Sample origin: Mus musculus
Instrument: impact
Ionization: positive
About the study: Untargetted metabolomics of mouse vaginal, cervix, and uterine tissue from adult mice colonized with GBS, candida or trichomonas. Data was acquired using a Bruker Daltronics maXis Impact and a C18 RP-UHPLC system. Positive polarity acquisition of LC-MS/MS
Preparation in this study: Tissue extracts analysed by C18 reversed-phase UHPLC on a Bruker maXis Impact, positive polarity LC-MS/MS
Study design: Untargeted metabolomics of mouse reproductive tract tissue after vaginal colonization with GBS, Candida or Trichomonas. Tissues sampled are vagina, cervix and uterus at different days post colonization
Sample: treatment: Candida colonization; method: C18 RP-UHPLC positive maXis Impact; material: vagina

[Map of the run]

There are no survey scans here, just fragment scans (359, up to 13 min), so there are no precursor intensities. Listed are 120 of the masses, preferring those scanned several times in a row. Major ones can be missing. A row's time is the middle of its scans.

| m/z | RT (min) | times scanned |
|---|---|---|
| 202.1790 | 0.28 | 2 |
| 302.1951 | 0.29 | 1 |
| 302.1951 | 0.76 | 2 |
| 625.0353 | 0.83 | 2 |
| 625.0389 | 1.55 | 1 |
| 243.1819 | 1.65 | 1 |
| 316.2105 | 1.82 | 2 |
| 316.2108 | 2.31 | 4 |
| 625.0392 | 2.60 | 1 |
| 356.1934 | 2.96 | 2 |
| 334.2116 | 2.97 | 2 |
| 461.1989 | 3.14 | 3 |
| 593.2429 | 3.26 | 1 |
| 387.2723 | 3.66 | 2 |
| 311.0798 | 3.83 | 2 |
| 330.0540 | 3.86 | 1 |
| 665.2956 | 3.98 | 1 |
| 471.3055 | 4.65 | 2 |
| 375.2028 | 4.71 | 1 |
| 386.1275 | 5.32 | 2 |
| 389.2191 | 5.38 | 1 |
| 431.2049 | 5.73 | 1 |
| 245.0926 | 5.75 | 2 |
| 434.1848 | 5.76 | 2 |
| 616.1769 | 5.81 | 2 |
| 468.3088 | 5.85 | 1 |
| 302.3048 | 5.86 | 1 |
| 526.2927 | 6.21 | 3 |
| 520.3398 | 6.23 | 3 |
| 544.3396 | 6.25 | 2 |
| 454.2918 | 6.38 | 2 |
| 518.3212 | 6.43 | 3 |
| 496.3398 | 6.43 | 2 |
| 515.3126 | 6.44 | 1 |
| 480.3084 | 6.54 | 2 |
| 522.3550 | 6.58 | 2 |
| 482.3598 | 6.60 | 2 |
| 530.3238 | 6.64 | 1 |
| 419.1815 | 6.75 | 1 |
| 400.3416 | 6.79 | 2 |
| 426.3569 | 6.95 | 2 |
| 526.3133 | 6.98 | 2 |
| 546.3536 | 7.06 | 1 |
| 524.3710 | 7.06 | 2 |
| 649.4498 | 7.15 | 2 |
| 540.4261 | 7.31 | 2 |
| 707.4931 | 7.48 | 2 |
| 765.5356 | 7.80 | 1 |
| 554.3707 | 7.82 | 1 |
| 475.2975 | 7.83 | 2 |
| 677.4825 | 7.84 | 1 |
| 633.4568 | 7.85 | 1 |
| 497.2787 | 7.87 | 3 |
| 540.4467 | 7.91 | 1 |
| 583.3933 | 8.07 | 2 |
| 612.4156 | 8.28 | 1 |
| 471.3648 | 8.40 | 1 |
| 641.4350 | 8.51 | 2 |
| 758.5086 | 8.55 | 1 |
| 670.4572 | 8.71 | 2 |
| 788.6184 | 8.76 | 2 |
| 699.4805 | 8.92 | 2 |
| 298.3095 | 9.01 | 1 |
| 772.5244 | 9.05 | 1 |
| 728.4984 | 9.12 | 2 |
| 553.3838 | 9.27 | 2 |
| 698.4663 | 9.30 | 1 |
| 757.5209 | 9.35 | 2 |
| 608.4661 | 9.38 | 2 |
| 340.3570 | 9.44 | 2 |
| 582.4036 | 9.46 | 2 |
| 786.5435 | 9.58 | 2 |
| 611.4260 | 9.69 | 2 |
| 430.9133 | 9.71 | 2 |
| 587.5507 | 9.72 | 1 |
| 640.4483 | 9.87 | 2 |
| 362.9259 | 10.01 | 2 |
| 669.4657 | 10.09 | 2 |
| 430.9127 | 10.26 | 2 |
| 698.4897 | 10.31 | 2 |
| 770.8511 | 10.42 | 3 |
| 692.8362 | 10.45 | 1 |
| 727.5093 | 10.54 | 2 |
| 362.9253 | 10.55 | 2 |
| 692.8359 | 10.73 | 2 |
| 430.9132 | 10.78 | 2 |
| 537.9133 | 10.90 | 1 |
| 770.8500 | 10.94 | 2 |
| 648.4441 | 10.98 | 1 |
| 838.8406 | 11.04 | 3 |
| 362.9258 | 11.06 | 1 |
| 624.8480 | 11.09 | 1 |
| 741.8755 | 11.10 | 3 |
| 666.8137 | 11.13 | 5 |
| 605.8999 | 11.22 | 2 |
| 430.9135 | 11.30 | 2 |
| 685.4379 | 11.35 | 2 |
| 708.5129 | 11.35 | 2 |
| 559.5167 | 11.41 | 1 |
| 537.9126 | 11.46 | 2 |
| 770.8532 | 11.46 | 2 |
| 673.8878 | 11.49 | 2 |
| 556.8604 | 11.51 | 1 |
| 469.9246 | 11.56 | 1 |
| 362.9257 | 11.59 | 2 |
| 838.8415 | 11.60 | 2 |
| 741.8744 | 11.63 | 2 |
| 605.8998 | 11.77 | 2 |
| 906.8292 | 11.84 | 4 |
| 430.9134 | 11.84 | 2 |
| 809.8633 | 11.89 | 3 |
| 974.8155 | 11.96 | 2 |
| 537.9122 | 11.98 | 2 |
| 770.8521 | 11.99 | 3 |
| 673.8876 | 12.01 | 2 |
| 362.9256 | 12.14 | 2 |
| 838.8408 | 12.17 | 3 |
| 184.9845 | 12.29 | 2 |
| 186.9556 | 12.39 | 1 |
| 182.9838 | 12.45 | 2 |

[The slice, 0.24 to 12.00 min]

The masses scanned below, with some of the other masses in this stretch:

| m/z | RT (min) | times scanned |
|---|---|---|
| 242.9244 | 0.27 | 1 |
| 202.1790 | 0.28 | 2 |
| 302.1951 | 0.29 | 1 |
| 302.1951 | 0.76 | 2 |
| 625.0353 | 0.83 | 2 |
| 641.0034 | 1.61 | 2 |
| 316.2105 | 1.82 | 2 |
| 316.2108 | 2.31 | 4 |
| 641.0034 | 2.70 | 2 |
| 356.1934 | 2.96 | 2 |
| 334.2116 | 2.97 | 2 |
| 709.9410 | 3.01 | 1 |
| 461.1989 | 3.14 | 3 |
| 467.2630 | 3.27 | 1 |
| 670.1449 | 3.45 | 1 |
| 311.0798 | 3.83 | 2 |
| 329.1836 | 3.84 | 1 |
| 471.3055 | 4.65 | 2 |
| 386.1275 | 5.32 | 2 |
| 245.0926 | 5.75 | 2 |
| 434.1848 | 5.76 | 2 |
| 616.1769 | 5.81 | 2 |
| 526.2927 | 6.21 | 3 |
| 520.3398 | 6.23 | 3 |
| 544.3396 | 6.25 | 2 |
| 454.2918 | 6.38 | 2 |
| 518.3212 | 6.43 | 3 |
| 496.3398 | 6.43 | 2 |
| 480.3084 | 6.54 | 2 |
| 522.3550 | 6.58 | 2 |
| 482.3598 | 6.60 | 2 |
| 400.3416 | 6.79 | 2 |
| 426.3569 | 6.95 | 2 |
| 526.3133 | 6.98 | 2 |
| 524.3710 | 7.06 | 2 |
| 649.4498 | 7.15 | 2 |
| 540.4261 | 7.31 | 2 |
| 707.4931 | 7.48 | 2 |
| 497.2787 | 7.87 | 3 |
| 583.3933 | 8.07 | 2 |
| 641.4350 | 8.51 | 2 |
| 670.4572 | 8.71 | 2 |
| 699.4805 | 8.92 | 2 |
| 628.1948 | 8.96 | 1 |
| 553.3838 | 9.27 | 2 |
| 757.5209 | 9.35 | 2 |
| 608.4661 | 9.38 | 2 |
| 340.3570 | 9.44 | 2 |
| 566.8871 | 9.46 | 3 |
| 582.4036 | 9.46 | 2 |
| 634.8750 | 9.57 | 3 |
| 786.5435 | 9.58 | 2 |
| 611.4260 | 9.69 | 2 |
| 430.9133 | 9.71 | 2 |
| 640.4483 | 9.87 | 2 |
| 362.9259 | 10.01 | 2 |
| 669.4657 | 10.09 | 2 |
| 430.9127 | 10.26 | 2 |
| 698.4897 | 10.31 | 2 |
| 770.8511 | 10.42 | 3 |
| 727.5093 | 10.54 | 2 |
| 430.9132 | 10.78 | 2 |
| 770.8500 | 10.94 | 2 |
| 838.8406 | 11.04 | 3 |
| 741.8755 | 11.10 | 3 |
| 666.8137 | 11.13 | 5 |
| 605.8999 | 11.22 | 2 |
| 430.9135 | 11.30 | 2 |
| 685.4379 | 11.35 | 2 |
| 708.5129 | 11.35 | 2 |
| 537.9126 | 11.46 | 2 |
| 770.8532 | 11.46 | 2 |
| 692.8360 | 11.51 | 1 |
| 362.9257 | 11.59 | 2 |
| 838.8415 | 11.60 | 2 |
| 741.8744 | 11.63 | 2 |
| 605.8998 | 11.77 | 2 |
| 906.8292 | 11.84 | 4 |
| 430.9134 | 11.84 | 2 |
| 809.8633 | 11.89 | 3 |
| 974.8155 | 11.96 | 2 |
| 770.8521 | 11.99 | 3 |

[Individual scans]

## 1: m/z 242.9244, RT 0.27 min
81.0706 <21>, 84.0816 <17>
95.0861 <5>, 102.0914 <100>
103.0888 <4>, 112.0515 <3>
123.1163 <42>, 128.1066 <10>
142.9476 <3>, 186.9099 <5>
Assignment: No confident formula. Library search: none.

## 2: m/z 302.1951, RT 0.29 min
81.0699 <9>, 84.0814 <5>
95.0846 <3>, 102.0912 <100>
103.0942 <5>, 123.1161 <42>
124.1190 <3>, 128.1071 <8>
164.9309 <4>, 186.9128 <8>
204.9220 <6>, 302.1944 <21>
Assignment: Tentatively CC1(C)CC(OC(=O)CCC(=O)O)CC(C)(C)N1CCO (C15H27NO5, [M+H]+).
Fragment ions:
81.0699: C6H9+
84.0814: C5H10N+
102.0912: C5H12NO+
123.1161: C9H15+
128.1071: C7H14NO+
302.1944: C15H28NO5+ (precursor)
Candidates for C15H27NO5 [M+H]+, with the chance of each:
CC1(C)CC(OC(=O)CCC(=O)O)CC(C)(C)N1CCO, p=65%
CC1(C)CC(O)CC(C)(C)N1CCOC(=O)CCC(=O)O, p=5%
CCON1C(C)(C)CC(OC(=O)CCC(=O)O)CC1(C)C, p=4%
CC(O)N1C(C)(C)CC(OC(=O)CCC(=O)O)CC1(C)C, p=3%
not listed, p=23%

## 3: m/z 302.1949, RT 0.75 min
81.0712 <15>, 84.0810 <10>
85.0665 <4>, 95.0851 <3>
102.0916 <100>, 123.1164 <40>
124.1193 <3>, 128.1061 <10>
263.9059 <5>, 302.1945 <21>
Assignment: Tentatively CC1(C)CC(OC(=O)CCC(=O)O)CC(C)(C)N1CCO (C15H27NO5, [M+H]+).
Fragment ions:
84.0810: C5H10N+
102.0916: C5H12NO+
123.1164: C9H15+
128.1061: C7H14NO+
302.1945: C15H28NO5+ (precursor)
Candidates for C15H27NO5 [M+H]+, with the chance of each:
CC1(C)CC(OC(=O)CCC(=O)O)CC(C)(C)N1CCO, p=66%
CC1(C)CC(O)CC(C)(C)N1CCOC(=O)CCC(=O)O, p=5%
CCON1C(C)(C)CC(OC(=O)CCC(=O)O)CC1(C)C, p=4%
CC(O)N1C(C)(C)CC(OC(=O)CCC(=O)O)CC1(C)C, p=3%
not listed, p=22%

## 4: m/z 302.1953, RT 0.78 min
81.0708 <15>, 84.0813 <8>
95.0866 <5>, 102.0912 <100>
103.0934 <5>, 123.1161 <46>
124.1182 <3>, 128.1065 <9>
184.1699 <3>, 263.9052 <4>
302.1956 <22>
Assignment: Tentatively CC1(C)CC(OC(=O)CCC(=O)O)CC(C)(C)N1CCO (C15H27NO5, [M+H]+).
Fragment ions:
84.0813: C5H10N+
102.0912: C5H12NO+
123.1161: C9H15+
128.1065: C7H14NO+
302.1956: C15H28NO5+ (precursor)
Candidates for C15H27NO5 [M+H]+, with the chance of each:
CC1(C)CC(OC(=O)CCC(=O)O)CC(C)(C)N1CCO, p=65%
CC1(C)CC(O)CC(C)(C)N1CCOC(=O)CCC(=O)O, p=5%
CCON1C(C)(C)CC(OC(=O)CCC(=O)O)CC1(C)C, p=4%
CC(O)N1C(C)(C)CC(OC(=O)CCC(=O)O)CC1(C)C, p=3%
not listed, p=23%

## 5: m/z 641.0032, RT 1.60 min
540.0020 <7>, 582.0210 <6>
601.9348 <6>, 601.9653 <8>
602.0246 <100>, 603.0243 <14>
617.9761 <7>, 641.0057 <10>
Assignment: Reads as inorganic or metal-containing ion. A better scan would help confirm this.

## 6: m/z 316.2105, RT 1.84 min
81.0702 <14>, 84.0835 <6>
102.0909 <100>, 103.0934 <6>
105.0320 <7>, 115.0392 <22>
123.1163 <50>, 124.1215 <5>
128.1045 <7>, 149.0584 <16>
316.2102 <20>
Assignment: Likely formula C16H29NO5 ([M+H]+, ion C16H30NO5+).
Fragment ions:
81.0702: C6H9+
102.0909: C5H12NO+
115.0392: C5H7O3+
123.1163: C9H15+
149.0584: C9H9O2+
316.2102: C16H30NO5+ (precursor)
Candidates for C16H29NO5 [M+H]+, with the chance of each:
COC(=O)CCC(=O)OCCN1C(C)(C)CC(O)CC1(C)C, p=11%
CC1(C)CC(OC(=O)CCCC(=O)O)CC(C)(C)N1CCO (in silico), p=3%
COC(=O)CCC(=O)OC1CC(C)(C)N(CCO)C(C)(C)C1 (in silico), p=3%
not listed, p=83%

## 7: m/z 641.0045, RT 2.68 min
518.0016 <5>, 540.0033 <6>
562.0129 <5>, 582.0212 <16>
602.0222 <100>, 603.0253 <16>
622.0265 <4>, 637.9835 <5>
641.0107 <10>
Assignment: Reads as inorganic or metal-containing ion. A better scan would help confirm this.

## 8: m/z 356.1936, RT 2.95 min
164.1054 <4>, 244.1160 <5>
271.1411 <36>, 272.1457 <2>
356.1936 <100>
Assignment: Likely formula C18H27N3O3 ([M+Na]+, ion C18H27N3NaO3+). This ion alone may not settle the call.
Fragment ions:
271.1411: C14H20N2NaO2+ loss of C4H7NO
356.1936: C18H27N3NaO3+ (precursor)

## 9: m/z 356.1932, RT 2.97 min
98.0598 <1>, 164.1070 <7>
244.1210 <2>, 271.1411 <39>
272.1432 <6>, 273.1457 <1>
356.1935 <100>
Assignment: Likely formula C18H27N3O3 ([M+Na]+, ion C18H27N3NaO3+). This ion alone may not settle the call.
Fragment ions:
164.1070: C10H14NO+
271.1411: C14H20N2NaO2+ loss of C4H7NO
356.1935: C18H27N3NaO3+ (precursor)

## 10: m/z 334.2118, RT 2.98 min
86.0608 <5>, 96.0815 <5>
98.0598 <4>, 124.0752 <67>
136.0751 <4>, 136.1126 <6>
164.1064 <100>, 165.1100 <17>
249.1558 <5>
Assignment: Appears at about the same time as scan 8, and the two masses fit one molecule, C18H27N3O3, as [M+Na]+ there and [M+H]+ here. The ion is then C18H28N3O3+.
Fragment ions:
86.0608: C4H8NO+
98.0598: C5H8NO+
124.0752: C7H10NO+
136.0751: C8H10NO+
136.1126: C9H14N+
164.1064: C10H14NO+
Candidates for C18H27N3O3 [M+H]+, with the chance of each:
O=C1CCCN1C=CCC(CCN1CCCC1=O)N1CCCC1=O (in silico), p=7%
O=C1CCCN1C1CC(N2CCCC2=O)CC(N2CCCC2=O)C1 (in silico), p=3%
not listed, p=90%

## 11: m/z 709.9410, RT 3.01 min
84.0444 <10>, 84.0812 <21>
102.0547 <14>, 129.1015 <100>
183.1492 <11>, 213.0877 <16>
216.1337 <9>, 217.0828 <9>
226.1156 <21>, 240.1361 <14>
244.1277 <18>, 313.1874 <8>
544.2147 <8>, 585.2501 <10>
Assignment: By mass alone: 102.0547 C4H8NO2+, 84.0812 C5H10N+, 84.0444 C4H6NO+. No confident formula. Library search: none.

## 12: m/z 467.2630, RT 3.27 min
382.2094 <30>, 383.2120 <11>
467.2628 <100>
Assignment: Likely formula C24H36N4O4 ([M+Na]+, ion C24H36N4NaO4+).
Candidates for C24H36N4O4 [M+Na]+, with the chance of each:
CC(C)NC(=O)N1CCC(CC(=O)O)C(CCN2CC3CC(C2)c2cccc(=O)n2C3)C1, p=14%
CCCNC(=O)N(C)CC1Oc2ncc(C3=CCCC3)cc2C(=O)N(C(C)CO)CC1C, p=6%
not listed, p=80%

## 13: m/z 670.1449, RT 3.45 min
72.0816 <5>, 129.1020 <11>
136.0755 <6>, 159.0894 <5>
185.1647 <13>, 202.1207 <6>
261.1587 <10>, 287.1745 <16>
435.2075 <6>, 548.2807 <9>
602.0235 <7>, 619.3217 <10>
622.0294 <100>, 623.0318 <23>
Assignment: By mass alone: 136.0755 C8H10NO+, 129.1020 C6H13N2O+. No confident formula. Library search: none.

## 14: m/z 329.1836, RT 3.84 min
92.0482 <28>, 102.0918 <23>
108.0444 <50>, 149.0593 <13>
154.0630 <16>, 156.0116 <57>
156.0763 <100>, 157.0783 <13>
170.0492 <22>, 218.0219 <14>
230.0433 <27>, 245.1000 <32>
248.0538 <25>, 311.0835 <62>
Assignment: By mass alone: 108.0444 C6H6NO+, 102.0918 C5H12NO+. No confident formula. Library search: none.

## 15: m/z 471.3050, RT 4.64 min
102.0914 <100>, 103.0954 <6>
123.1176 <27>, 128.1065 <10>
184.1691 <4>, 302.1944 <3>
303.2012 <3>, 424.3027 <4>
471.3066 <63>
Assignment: Likely formula C24H42N2O7 ([M+H]+, ion C24H43N2O7+).
Fragment ions:
102.0914: C5H12NO+
128.1065: C7H14NO+
471.3066: C24H43N2O7+ (precursor)

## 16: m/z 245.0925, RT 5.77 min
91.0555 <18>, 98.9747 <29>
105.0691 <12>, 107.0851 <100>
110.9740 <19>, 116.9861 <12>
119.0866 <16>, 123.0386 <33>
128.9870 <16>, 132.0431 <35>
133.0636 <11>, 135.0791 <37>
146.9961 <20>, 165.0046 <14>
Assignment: By mass alone: 107.0851 C8H11+, 105.0691 C8H9+. No confident formula. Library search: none.

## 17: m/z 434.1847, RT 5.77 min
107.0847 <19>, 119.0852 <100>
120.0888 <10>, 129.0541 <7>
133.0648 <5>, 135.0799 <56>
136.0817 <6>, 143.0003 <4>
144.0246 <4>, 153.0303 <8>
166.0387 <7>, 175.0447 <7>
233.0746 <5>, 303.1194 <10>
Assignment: By mass alone: 119.0852 C9H11+, 107.0847 C8H11+. No confident formula. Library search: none.

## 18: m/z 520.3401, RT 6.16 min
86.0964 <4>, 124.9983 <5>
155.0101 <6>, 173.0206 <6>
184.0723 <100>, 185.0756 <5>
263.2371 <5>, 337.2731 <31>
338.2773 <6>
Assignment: Probably LPC 18:2, C26H50NO7P, as [M+H]+.
Fragment ions:
155.0101: C3H8O5P+
173.0206: C3H10O6P+
184.0723: C5H15NO4P+
263.2371: C18H31O+
337.2731: C21H37O3+

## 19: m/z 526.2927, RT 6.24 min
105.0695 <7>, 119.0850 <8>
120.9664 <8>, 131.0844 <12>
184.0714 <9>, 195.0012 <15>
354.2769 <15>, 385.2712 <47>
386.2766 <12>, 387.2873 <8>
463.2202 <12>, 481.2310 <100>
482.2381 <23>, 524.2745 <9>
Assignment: Ion formula C27H45NO7P+; adduct and structure open. A better scan would help confirm this.

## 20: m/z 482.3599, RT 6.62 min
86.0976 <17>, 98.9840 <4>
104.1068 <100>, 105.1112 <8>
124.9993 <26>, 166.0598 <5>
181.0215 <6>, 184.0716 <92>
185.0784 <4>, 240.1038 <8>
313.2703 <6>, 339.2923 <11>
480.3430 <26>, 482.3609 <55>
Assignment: Probably LPC O-16:0, C24H52NO6P, as [M+H]+.

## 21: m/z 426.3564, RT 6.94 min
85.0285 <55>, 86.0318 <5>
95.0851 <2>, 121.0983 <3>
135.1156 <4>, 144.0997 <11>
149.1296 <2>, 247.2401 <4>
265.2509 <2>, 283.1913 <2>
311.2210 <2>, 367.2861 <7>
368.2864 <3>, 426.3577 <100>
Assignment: Ion formula C25H48NO4+; adduct and structure open. A better scan would help confirm this.
Fragment ions:
85.0285: C4H5O2+
135.1156: C10H15+
247.2401: C18H31+
265.2509: C18H33O+
426.3577: C25H48NO4+ (precursor)

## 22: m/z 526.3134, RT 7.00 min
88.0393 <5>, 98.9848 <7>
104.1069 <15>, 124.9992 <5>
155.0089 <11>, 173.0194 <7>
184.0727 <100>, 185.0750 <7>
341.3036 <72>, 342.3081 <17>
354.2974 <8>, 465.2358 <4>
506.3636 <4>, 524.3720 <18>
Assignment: Tentatively the lipid LPS 18:0 (C24H48NO9P, [M+H]+).
Fragment ions:
88.0393: C3H6NO2+
98.9848: H4O4P+
104.1069: C5H14NO+
124.9992: C2H6O4P+
184.0727: C5H15NO4P+
341.3036: C21H41O3+
354.2974: C21H40NO3+

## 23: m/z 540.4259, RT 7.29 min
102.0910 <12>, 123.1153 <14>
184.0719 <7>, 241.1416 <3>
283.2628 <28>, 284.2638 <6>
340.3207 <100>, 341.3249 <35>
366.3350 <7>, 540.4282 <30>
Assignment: Likely formula C31H57NO6 ([M+H]+, ion C31H58NO6+).
Fragment ions:
102.0910: C5H12NO+
283.2628: C18H35O2+
340.3207: C21H42NO2+
366.3350: C23H44NO2+
540.4282: C31H58NO6+ (precursor)
Candidates for C31H57NO6 [M+H]+, with the chance of each:
CCCCCCCCCCCCCCCC(=O)OCCN1C(C)(C)CC(OC(=O)CCC(=O)O)CC1(C)C (in silico), p=23%
not listed, p=77%

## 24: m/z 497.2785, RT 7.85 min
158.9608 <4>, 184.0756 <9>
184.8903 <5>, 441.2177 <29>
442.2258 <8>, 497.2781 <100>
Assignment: Tentatively Cc1c(C)c(S(=O)(=O)NC(N)=NCCCC(N)C(=O)OC(C)(C)C)c(C)c2c1OC(C)(C)CC2 (C24H40N4O5S, [M+H]+). A better scan would help confirm this.
Fragment ions:
184.0756: C12H10NO+
441.2177: C20H33N4O5S+ loss of C4H8
497.2781: C24H41N4O5S+ (precursor)
Candidates for C24H40N4O5S [M+H]+, with the chance of each:
Cc1c(C)c(S(=O)(=O)NC(N)=NCCCC(N)C(=O)OC(C)(C)C)c(C)c2c1OC(C)(C)CC2, p=53%
not listed, p=47%

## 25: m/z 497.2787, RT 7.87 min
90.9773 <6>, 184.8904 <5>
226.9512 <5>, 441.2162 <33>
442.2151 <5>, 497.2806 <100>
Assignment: Tentatively Cc1c(C)c(S(=O)(=O)NC(N)=NCCCC(N)C(=O)OC(C)(C)C)c(C)c2c1OC(C)(C)CC2 (C24H40N4O5S, [M+H]+). A better scan would help confirm this.
Fragment ions:
441.2162: C20H33N4O5S+ loss of C4H8
497.2806: C24H41N4O5S+ (precursor)
Candidates for C24H40N4O5S [M+H]+, with the chance of each:
Cc1c(C)c(S(=O)(=O)NC(N)=NCCCC(N)C(=O)OC(C)(C)C)c(C)c2c1OC(C)(C)CC2, p=53%
not listed, p=47%

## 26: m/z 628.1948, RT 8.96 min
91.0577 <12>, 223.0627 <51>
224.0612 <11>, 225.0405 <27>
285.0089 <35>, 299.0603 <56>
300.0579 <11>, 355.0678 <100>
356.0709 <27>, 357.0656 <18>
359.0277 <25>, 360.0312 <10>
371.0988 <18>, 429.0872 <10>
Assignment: Reads as siloxane background ion.

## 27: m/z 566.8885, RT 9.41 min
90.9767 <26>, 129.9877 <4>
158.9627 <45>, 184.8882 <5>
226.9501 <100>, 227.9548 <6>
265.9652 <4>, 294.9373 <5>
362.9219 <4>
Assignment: Reads as salt cluster ion.

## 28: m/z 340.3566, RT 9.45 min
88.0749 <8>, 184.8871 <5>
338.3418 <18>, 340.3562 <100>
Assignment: Tentative composition C22H46NO+.

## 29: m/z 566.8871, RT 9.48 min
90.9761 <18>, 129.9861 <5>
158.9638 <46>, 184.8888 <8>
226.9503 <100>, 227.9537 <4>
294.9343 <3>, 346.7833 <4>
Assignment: Reads as salt cluster ion.

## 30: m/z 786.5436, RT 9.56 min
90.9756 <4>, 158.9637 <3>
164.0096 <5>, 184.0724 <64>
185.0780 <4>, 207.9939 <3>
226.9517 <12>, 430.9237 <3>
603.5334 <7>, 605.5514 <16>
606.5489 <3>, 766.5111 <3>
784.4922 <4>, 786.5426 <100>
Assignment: Tentative composition C46H77NO7P+. This ion alone may not settle the call.
Fragment ions:
164.0096: C4H7NO4P+
184.0724: C5H15NO4P+
603.5334: C39H71O4+
786.5426: C46H77NO7P+ (precursor)

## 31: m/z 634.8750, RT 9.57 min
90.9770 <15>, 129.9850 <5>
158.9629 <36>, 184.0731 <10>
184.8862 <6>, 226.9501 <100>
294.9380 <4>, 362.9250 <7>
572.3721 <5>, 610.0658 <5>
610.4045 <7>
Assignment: Reads as salt cluster ion.

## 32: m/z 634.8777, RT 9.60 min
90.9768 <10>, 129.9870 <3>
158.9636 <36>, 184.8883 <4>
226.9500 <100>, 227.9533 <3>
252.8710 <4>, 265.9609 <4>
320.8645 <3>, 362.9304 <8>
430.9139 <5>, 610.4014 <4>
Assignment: Reads as salt cluster ion.

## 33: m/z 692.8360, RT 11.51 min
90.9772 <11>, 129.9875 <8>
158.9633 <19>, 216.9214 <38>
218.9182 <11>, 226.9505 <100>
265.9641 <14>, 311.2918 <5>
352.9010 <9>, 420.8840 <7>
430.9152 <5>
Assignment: Reads as inorganic or metal-containing ion.

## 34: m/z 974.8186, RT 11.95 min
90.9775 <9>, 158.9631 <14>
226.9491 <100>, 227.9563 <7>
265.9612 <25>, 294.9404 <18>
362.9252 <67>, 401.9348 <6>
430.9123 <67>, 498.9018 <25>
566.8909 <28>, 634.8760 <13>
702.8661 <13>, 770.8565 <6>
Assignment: Reads as salt cluster ion.

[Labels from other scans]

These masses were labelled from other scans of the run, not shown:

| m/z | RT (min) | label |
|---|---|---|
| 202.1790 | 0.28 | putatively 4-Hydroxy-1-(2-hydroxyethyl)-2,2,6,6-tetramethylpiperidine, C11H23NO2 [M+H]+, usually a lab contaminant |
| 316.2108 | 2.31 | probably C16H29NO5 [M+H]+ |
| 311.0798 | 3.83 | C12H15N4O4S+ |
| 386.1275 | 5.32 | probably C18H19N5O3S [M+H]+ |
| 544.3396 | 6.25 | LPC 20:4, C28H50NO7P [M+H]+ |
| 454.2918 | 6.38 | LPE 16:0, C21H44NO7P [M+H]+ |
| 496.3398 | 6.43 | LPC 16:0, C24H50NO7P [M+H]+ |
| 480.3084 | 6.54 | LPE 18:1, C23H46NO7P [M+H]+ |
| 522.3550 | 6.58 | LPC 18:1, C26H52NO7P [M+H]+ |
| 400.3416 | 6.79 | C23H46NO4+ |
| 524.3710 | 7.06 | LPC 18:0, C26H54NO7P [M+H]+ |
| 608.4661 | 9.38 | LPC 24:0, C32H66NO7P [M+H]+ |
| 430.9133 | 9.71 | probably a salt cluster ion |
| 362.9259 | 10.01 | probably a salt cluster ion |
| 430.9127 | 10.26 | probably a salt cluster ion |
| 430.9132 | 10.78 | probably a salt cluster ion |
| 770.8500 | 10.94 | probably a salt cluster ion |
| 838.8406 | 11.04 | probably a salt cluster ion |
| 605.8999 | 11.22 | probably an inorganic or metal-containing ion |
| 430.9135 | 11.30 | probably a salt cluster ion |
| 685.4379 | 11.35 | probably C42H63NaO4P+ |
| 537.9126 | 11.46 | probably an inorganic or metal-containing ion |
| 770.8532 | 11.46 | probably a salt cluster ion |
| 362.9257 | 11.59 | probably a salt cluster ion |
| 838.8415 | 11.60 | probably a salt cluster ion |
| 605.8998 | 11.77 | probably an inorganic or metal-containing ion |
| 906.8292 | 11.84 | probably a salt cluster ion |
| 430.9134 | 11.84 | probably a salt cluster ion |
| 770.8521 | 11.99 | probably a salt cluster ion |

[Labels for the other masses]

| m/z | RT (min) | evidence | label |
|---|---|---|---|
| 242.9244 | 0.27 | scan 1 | not assigned |
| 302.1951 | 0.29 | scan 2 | tentatively CC1(C)CC(OC(=O)CCC(=O)O)CC(C)(C)N1CCO, C15H27NO5 [M+H]+, usually a lab contaminant |
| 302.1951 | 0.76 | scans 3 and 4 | tentatively CC1(C)CC(OC(=O)CCC(=O)O)CC(C)(C)N1CCO, C15H27NO5 [M+H]+, usually a lab contaminant |
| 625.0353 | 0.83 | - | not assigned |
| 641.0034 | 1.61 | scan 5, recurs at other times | probably an inorganic or metal-containing ion (perhaps background, or a peak's tail) |
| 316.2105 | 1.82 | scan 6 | probably C16H29NO5 [M+H]+ |
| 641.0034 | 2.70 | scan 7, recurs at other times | probably an inorganic or metal-containing ion (perhaps background, or a peak's tail) |
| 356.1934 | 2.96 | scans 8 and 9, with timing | probably [M+Na]+ of the molecule that gives 334.2116 (C18H27N3O3) |
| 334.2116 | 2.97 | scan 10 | probably C18H27N3O3 [M+H]+ |
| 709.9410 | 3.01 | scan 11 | not assigned |
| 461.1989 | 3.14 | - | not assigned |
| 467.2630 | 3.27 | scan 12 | probably C24H36N4O4 [M+Na]+ |
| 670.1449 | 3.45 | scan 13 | not assigned |
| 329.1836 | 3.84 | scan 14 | not assigned |
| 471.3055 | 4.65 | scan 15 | probably C24H42N2O7 [M+H]+ |
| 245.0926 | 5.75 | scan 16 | not assigned |
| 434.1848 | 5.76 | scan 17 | not assigned |
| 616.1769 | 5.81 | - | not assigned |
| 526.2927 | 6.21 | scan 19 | probably C27H45NO7P+ |
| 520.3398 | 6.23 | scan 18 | likely LPC 18:2, C26H50NO7P [M+H]+ |
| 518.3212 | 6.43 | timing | probably [M+Na]+ of the molecule that gives 496.3398 (LPC 16:0) |
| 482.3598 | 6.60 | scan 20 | likely LPC O-16:0, C24H52NO6P [M+H]+ |
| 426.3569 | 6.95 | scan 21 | probably C25H48NO4+ |
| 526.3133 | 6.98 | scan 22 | tentatively LPS 18:0, C24H48NO9P [M+H]+ |
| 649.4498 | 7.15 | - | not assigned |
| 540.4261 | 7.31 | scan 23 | probably C31H57NO6 [M+H]+ |
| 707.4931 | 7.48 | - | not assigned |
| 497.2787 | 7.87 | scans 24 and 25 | tentatively Cc1c(C)c(S(=O)(=O)NC(N)=NCCCC(N)C(=O)OC(C)(C)C)c(C)c2c1OC(C)(C)CC2, C24H40N4O5S [M+H]+ |
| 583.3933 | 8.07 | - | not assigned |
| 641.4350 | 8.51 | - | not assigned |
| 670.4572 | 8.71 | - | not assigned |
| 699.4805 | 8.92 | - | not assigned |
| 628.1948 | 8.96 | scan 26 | probably a siloxane background ion |
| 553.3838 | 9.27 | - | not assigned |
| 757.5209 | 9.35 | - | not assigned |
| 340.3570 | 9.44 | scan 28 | tentatively C22H46NO+ |
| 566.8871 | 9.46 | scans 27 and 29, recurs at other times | probably a salt cluster ion (perhaps background, or a peak's tail) |
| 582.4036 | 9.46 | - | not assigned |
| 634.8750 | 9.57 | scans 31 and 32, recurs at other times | probably a salt cluster ion (perhaps background, or a peak's tail) |
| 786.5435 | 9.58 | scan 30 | tentatively C46H77NO7P+ |
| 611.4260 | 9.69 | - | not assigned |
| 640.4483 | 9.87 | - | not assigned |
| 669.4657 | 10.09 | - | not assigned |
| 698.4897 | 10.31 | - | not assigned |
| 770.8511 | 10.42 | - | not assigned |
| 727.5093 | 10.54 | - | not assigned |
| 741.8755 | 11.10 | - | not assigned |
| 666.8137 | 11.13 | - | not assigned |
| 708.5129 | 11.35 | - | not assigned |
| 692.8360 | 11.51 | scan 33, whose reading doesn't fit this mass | not assigned |
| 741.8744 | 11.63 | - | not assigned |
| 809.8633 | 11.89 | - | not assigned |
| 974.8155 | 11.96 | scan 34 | probably a salt cluster ion |

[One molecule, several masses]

- At 2.97 min, 2 masses probably come from one molecule, C18H27N3O3: 334.2116 [M+H]+ and 356.1934 [M+Na]+.
- At 6.43 min, 2 masses probably come from one molecule, LPC 16:0 (C24H50NO7P): 496.3398 [M+H]+ and 518.3212 [M+Na]+.